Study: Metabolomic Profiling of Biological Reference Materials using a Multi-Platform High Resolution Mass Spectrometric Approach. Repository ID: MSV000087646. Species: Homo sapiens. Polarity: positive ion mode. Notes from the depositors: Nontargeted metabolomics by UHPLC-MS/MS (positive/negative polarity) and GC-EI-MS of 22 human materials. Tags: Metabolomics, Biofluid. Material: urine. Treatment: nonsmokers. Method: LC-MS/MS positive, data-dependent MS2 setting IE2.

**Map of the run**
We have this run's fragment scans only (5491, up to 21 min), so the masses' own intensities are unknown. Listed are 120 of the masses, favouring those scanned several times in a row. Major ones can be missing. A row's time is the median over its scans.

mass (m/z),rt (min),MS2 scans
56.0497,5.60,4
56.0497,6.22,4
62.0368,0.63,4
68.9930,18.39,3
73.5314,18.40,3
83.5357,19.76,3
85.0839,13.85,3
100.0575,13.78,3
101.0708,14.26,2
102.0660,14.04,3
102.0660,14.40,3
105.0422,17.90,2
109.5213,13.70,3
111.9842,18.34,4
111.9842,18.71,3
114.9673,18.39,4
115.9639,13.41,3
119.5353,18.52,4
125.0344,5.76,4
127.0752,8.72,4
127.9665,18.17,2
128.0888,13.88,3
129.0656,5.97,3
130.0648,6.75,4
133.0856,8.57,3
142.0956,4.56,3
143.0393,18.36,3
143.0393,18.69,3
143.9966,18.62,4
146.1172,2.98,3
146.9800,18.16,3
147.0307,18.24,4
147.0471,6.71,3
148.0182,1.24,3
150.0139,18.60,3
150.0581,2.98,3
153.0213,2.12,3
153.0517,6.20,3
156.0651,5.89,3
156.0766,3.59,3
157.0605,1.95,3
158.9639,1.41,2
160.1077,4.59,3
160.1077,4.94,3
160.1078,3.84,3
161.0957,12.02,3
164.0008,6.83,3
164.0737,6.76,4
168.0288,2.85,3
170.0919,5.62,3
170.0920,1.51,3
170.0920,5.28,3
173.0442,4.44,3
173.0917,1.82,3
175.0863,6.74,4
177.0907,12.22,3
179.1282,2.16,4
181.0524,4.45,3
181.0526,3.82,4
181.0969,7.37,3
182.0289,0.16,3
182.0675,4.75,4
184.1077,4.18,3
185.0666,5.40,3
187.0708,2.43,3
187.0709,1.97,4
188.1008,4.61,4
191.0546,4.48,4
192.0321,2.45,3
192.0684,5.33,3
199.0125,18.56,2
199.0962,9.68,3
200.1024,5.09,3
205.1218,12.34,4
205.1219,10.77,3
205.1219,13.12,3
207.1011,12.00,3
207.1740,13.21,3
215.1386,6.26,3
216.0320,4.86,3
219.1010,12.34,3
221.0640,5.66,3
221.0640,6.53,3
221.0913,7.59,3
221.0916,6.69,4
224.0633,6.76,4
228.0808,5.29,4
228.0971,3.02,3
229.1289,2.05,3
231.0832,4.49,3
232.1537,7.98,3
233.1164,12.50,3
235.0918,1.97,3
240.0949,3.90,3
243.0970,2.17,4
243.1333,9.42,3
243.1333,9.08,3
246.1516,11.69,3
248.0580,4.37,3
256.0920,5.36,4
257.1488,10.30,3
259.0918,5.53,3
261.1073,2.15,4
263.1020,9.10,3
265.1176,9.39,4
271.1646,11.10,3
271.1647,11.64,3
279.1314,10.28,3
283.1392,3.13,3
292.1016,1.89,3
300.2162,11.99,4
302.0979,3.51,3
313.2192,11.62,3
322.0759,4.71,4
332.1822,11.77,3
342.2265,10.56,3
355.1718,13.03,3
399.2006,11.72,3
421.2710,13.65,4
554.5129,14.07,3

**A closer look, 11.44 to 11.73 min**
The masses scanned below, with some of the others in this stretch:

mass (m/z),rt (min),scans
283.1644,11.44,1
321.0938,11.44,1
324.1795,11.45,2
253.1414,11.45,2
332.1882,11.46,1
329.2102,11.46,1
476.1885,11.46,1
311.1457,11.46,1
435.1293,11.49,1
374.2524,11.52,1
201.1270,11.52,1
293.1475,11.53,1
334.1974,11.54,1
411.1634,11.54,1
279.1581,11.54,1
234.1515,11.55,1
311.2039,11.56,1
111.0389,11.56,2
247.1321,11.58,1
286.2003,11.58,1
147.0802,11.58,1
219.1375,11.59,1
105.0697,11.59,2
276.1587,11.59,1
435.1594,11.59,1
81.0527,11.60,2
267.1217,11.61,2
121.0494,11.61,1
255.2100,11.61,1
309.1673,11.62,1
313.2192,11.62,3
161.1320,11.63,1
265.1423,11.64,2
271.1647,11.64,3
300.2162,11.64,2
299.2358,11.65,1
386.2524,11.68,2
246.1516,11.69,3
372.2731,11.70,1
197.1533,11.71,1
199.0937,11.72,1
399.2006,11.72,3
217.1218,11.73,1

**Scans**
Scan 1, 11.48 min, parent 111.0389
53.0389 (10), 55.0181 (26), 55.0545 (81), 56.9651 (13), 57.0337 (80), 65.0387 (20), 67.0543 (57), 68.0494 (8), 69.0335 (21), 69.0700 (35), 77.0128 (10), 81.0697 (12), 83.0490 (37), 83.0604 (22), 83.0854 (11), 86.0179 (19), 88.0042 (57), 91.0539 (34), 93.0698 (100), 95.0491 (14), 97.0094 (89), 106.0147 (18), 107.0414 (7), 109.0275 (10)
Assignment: Unknown.

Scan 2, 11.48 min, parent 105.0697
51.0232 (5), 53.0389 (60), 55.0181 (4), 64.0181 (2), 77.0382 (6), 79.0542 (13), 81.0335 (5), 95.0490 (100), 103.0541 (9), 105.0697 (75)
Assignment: The ion is C8H9+.

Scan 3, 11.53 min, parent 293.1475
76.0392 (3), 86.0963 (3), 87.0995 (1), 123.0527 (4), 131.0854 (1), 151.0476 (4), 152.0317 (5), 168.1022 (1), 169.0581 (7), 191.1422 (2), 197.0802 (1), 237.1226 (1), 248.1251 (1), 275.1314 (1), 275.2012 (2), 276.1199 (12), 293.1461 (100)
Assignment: The ion is C13H22N2NaO4+. Estimated probability 1.00. Likely class: Carboxylic acids and derivatives.
Peaks:
  m/z 76.0392 C2H6NO2+
  m/z 86.0963 C5H12N+
  m/z 123.0527 C4H8N2NaO+
  m/z 131.0854 C10H11+
  m/z 151.0476 C5H8N2NaO2+
  m/z 152.0317 C5H7NNaO3+
  m/z 168.1022 C9H14NO2+
  m/z 169.0581 C5H10N2NaO3+
  m/z 197.0802 C10H13O4+ (C3H9N2Na lost)
  m/z 237.1226 C12H17N2O3+
  m/z 248.1251 C12H19NNaO3+ (CH3NO lost)
  m/z 276.1199 C13H19NNaO4+ (NH3 lost)
  m/z 293.1461 C13H22N2NaO4+ precursor

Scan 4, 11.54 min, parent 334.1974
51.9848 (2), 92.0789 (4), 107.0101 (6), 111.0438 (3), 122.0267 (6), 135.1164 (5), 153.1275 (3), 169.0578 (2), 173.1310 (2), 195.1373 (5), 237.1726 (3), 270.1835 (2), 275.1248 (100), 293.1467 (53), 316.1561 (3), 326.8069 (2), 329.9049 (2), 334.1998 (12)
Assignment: A weak lead: CAR 10:2, C17H29NO4, [M+Na]+. Another ion of the same compound would help confirm this. Estimated probability 0.56.
Peaks:
  m/z 107.0101 C4H4NaO2+
  m/z 135.1164 C10H15+
  m/z 195.1373 C12H19O2+
  m/z 275.1248 C14H20NaO4+ (C3H9N lost)
  m/z 334.1998 C17H29NNaO4+ precursor

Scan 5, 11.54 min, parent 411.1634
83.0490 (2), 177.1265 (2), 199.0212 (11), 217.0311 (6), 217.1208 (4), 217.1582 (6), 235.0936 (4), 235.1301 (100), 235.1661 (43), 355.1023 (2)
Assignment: Ion C18H28NaO9+, likely [M+Na]+ of C18H28O9; structure open. Estimated probability 0.97.
Peaks:
  m/z 199.0212 C6H8NaO6+
  m/z 217.0311 C6H10NaO7+
  m/z 217.1582 C15H21O+
  m/z 235.0936 C11H16NaO4+
  m/z 235.1301 C12H20NaO3+
  m/z 235.1661 C13H24NaO2+

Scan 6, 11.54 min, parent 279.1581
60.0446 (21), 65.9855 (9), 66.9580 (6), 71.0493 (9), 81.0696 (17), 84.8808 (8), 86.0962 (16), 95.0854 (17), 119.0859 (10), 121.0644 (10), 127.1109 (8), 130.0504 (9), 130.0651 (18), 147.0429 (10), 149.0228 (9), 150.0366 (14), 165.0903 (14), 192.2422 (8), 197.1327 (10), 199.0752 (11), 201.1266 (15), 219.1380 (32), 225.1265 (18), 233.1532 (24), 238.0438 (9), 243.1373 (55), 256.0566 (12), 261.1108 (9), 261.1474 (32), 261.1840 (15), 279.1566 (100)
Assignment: Mass differences fit H2O to 261.1474, 2 H2O to 243.1373, CH2O2 to 233.1532, C2H4O2 to 219.1380. Fragments with one fitting formula: 130.0651 C9H8N+, 121.0644 C8H9O+, 119.0859 C9H11+, 95.0854 C7H11+, 86.0962 C5H12N+, 81.0696 C6H9+, 71.0493 C4H7O+, 60.0446 C2H6NO+. Often a marker: 130.0651 (indole methylene), 86.0962 (leucine or isoleucine immonium); isomers are possible.

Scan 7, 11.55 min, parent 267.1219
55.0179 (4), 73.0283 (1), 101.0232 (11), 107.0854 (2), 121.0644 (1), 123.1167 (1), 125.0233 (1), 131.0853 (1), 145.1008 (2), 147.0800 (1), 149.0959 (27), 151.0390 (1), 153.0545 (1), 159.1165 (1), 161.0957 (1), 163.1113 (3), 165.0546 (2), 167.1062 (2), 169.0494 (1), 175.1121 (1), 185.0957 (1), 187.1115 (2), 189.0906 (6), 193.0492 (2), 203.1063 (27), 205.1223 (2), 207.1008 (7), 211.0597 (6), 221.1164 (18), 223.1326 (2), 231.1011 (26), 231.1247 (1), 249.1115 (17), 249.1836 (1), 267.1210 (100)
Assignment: Best ion formula, uncertain: C14H19O5+. Estimated probability 0.79.
Peaks:
  m/z 55.0179 C3H3O+
  m/z 73.0283 C3H5O2+
  m/z 101.0232 C4H5O3+
  m/z 107.0854 C8H11+
  m/z 145.1008 C11H13+
  m/z 147.0800 C10H11O+
  m/z 149.0959 C10H13O+
  m/z 161.0957 C11H13O+
  m/z 163.1113 C11H15O+
  m/z 165.0546 C9H9O3+
  m/z 167.1062 C10H15O2+
  m/z 187.1115 C13H15O+ (CH4O4 lost)
  m/z 189.0906 C12H13O2+ (C2H6O3 lost)
  m/z 193.0492 C10H9O4+ (C4H10O lost)
  m/z 203.1063 C13H15O2+ (CH2O2 + H2O lost)
  m/z 205.1223 C13H17O2+ (CH2O3 lost)
  m/z 207.1008 C12H15O3+ (C2H4O2 lost)
  m/z 211.0597 C10H11O5+ (C4H8 lost)
  m/z 221.1164 C13H17O3+ (CH2O2 lost)
  m/z 223.1326 C13H19O3+ (CO2 lost)
  m/z 231.1011 C14H15O3+ (2 H2O lost)
  m/z 249.1115 C14H17O4+ (H2O lost)
  m/z 267.1210 C14H19O5+ precursor

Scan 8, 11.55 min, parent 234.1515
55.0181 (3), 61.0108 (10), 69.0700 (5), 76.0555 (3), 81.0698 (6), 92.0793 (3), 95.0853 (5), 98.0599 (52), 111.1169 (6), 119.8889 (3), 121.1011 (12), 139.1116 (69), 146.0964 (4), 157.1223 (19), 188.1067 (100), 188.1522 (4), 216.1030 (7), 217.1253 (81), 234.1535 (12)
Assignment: Mass differences fit NH3 to 217.1253. Fragments with one fitting formula: 157.1223 C9H17O2+, 111.1169 C8H15+.

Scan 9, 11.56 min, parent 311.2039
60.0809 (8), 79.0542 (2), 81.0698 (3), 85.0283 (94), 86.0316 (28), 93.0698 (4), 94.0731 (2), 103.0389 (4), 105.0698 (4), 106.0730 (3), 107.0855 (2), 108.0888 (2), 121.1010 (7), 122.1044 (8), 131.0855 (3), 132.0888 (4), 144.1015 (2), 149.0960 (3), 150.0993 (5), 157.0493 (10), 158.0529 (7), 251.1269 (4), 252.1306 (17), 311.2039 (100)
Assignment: Best ion formula, uncertain: C17H28NO4+. The selected precursor is its M+1 isotope peak. Estimated probability 0.71.

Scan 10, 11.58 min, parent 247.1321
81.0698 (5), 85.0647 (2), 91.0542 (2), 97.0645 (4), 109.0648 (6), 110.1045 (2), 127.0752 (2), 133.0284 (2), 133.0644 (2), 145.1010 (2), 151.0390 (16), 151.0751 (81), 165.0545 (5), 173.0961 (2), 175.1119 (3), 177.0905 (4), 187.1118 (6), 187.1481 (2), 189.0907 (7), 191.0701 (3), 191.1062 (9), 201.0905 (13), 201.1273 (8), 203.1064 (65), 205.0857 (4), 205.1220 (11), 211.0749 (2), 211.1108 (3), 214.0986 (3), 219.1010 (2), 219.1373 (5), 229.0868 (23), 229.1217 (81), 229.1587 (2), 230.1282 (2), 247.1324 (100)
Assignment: The ion is C15H19O3+. Estimated probability 1.00. Likely class: Benzopyrans.
Peaks:
  m/z 81.0698 C6H9+
  m/z 97.0645 C6H9O+
  m/z 109.0648 C7H9O+
  m/z 151.0390 C8H7O3+ (C7H12 lost)
  m/z 151.0751 C9H11O2+ (C6H8O lost)
  m/z 165.0545 C9H9O3+ (C6H10 lost)
  m/z 177.0905 C11H13O2+ (C4H6O lost)
  m/z 187.1118 C13H15O+ (C2H4O2 lost)
  m/z 189.0907 C12H13O2+ (C3H6O lost)
  m/z 191.1062 C12H15O2+ (C3H4O lost)
  m/z 201.0905 C13H13O2+ (C2H6O lost)
  m/z 201.1273 C14H17O+ (CH2O2 lost)
  m/z 203.1064 C13H15O2+ (C2H4O lost)
  m/z 205.0857 C12H13O3+ (C3H6 lost)
  m/z 205.1220 C13H17O2+ (C2H2O lost)
  m/z 219.1373 C14H19O2+ (CO lost)
  m/z 229.1217 C15H17O2+ (H2O lost)
  m/z 247.1324 C15H19O3+ precursor

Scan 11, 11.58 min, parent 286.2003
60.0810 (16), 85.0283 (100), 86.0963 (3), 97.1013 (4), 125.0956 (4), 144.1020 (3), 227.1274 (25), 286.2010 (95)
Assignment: The ion is C15H28NO4+. Estimated probability 1.00.
Peaks:
  m/z 60.0810 C3H10N+
  m/z 85.0283 C4H5O2+
  m/z 227.1274 C12H19O4+ (C3H9N lost)
  m/z 286.2010 C15H28NO4+ precursor

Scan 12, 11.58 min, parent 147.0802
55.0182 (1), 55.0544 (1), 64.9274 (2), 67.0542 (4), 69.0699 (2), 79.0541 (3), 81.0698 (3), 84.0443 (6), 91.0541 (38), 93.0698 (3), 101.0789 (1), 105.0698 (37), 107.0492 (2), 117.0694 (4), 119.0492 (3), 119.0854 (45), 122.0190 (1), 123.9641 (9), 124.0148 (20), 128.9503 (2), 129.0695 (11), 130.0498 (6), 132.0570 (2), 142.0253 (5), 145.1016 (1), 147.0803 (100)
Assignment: The ion is C10H11O+. Estimated probability 1.00.
Peaks:
  m/z 67.0542 C5H7+ (C5H4O lost)
  m/z 79.0541 C6H7+ (C4H4O lost)
  m/z 81.0698 C6H9+ (C4H2O lost)
  m/z 91.0541 C7H7+ (C3H4O lost)
  m/z 93.0698 C7H9+ (C3H2O lost)
  m/z 105.0698 C8H9+ (C2H2O lost)
  m/z 107.0492 C7H7O+ (C3H4 lost)
  m/z 117.0694 C9H9+ (CH2O lost)
  m/z 119.0492 C8H7O+ (C2H4 lost)
  m/z 119.0854 C9H11+ (CO lost)
  m/z 129.0695 C10H9+ (H2O lost)
  m/z 147.0803 C10H11O+ precursor

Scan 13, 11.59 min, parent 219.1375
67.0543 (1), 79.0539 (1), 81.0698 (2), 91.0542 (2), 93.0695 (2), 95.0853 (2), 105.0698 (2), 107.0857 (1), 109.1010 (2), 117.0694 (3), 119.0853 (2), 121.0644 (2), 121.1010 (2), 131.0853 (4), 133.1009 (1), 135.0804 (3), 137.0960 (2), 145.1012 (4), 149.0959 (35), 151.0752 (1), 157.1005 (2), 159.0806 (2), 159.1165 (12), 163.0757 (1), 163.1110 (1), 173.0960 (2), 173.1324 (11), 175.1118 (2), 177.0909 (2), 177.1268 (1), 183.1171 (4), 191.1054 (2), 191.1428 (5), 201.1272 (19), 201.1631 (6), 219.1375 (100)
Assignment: The ion is C14H19O2+. Estimated probability 1.00.
Peaks:
  m/z 79.0539 C6H7+
  m/z 81.0698 C6H9+
  m/z 91.0542 C7H7+
  m/z 93.0695 C7H9+
  m/z 95.0853 C7H11+
  m/z 105.0698 C8H9+
  m/z 109.1010 C8H13+
  m/z 117.0694 C9H9+
  m/z 119.0853 C9H11+
  m/z 121.0644 C8H9O+ (C6H10O lost)
  m/z 121.1010 C9H13+ (C5H6O2 lost)
  m/z 131.0853 C10H11+ (C4H8O2 lost)
  m/z 133.1009 C10H13+ (C4H6O2 lost)
  m/z 135.0804 C9H11O+ (C5H8O lost)
  m/z 137.0960 C9H13O+ (C5H6O lost)
  m/z 145.1012 C11H13+ (C3H6O2 lost)
  m/z 149.0959 C10H13O+ (C4H6O lost)
  m/z 157.1005 C12H13+ (C2H6O2 lost)
  m/z 159.0806 C11H11O+ (C3H8O lost)
  m/z 159.1165 C12H15+ (C2H4O2 lost)
  m/z 163.0757 C10H11O2+ (C4H8 lost)
  m/z 173.0960 C12H13O+ (C2H6O lost)
  m/z 173.1324 C13H17+ (CH2O2 lost)
  m/z 175.1118 C12H15O+ (C2H4O lost)
  m/z 177.0909 C11H13O2+ (C3H6 lost)
  m/z 183.1171 C14H15+ (2 H2O lost)
  m/z 191.1428 C13H19O+ (CO lost)
  m/z 201.1272 C14H17O+ (H2O lost)
  m/z 219.1375 C14H19O2+ precursor

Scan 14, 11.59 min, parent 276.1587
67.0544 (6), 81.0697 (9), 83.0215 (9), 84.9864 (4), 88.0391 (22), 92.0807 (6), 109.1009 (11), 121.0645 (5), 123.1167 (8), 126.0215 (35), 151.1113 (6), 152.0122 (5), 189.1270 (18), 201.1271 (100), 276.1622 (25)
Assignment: The ion is C16H22NO3+. Estimated probability 0.98.
Peaks:
  m/z 67.0544 C5H7+
  m/z 81.0697 C6H9+
  m/z 88.0391 C3H6NO2+
  m/z 109.1009 C8H13+
  m/z 121.0645 C8H9O+
  m/z 123.1167 C9H15+
  m/z 151.1113 C10H15O+
  m/z 189.1270 C13H17O+ (C3H5NO2 lost)
  m/z 201.1271 C14H17O+ (C2H5NO2 lost)
  m/z 276.1622 C16H22NO3+ precursor

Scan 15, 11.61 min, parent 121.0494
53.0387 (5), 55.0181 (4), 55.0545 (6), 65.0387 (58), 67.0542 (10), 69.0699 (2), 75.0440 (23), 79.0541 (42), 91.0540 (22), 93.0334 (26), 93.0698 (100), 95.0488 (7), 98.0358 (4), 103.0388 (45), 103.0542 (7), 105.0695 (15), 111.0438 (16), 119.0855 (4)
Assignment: The ion is C4H9O4+. Another ion of the same compound would help confirm this.

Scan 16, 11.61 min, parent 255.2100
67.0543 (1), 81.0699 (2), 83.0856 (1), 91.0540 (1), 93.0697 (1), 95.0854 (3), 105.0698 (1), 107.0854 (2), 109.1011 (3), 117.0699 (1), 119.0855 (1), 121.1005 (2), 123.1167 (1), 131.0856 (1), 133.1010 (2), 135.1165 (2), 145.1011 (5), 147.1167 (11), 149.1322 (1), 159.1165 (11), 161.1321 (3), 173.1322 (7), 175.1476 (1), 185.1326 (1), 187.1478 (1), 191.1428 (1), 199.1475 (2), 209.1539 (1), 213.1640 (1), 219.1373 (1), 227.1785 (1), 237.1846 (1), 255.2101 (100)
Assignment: The ion is C19H27+. Estimated probability 1.00.
Peaks:
  m/z 67.0543 C5H7+
  m/z 81.0699 C6H9+
  m/z 83.0856 C6H11+
  m/z 91.0540 C7H7+
  m/z 93.0697 C7H9+
  m/z 95.0854 C7H11+
  m/z 105.0698 C8H9+
  m/z 107.0854 C8H11+
  m/z 109.1011 C8H13+
  m/z 117.0699 C9H9+
  m/z 119.0855 C9H11+
  m/z 121.1005 C9H13+
  m/z 123.1167 C9H15+
  m/z 131.0856 C10H11+
  m/z 133.1010 C10H13+
  m/z 135.1165 C10H15+
  m/z 145.1011 C11H13+
  m/z 147.1167 C11H15+
  m/z 149.1322 C11H17+
  m/z 159.1165 C12H15+ (C7H12 lost)
  m/z 161.1321 C12H17+ (C7H10 lost)
  m/z 173.1322 C13H17+ (C6H10 lost)
  m/z 175.1476 C13H19+ (C6H8 lost)
  m/z 185.1326 C14H17+ (C5H10 lost)
  m/z 187.1478 C14H19+ (C5H8 lost)
  m/z 199.1475 C15H19+ (C4H8 lost)
  m/z 213.1640 C16H21+ (C3H6 lost)
  m/z 227.1785 C17H23+ (C2H4 lost)
  m/z 255.2101 C19H27+ precursor

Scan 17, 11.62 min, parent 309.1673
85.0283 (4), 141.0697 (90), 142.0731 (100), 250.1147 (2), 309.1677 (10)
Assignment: Fragments with one fitting formula: 141.0697 C11H9+.

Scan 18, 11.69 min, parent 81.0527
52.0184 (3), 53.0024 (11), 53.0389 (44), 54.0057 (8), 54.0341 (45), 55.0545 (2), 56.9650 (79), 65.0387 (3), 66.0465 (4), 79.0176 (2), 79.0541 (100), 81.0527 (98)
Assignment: No confident match or formula.

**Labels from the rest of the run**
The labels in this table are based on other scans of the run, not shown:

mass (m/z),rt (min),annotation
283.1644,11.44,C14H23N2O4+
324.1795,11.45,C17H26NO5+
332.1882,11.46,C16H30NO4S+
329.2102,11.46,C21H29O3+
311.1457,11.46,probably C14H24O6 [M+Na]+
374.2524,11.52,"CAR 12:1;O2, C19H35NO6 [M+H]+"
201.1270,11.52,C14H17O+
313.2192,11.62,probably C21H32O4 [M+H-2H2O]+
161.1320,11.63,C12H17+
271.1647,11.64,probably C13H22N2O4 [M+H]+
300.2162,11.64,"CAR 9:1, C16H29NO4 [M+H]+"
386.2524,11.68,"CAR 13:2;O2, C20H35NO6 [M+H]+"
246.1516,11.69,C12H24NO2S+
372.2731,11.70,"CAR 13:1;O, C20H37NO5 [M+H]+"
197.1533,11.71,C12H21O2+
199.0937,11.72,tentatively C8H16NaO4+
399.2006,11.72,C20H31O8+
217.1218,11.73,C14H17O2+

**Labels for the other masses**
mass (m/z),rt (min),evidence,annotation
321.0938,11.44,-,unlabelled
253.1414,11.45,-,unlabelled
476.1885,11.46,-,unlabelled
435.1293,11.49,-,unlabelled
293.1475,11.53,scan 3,C13H22N2NaO4+
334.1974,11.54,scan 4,"tentatively CAR 10:2, C17H29NO4 [M+Na]+"
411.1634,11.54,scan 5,probably C18H28O9 [M+Na]+
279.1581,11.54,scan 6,unlabelled
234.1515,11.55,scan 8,unlabelled
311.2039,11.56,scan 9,perhaps an isotope peak of C17H28NO4+
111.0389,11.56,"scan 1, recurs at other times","unlabelled (perhaps background, or a peak's tail)"
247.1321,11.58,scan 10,C15H19O3+
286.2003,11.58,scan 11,C15H28NO4+
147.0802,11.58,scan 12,C10H11O+
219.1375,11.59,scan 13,C14H19O2+
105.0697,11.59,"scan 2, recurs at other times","probably C8H9+ (perhaps background, or a peak's tail)"
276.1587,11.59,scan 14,C16H22NO3+
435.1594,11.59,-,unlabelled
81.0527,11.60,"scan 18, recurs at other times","unlabelled (perhaps background, or a peak's tail)"
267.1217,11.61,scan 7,tentatively C14H19O5+
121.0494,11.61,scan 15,probably C4H9O4+
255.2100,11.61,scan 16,C19H27+
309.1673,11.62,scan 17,unlabelled
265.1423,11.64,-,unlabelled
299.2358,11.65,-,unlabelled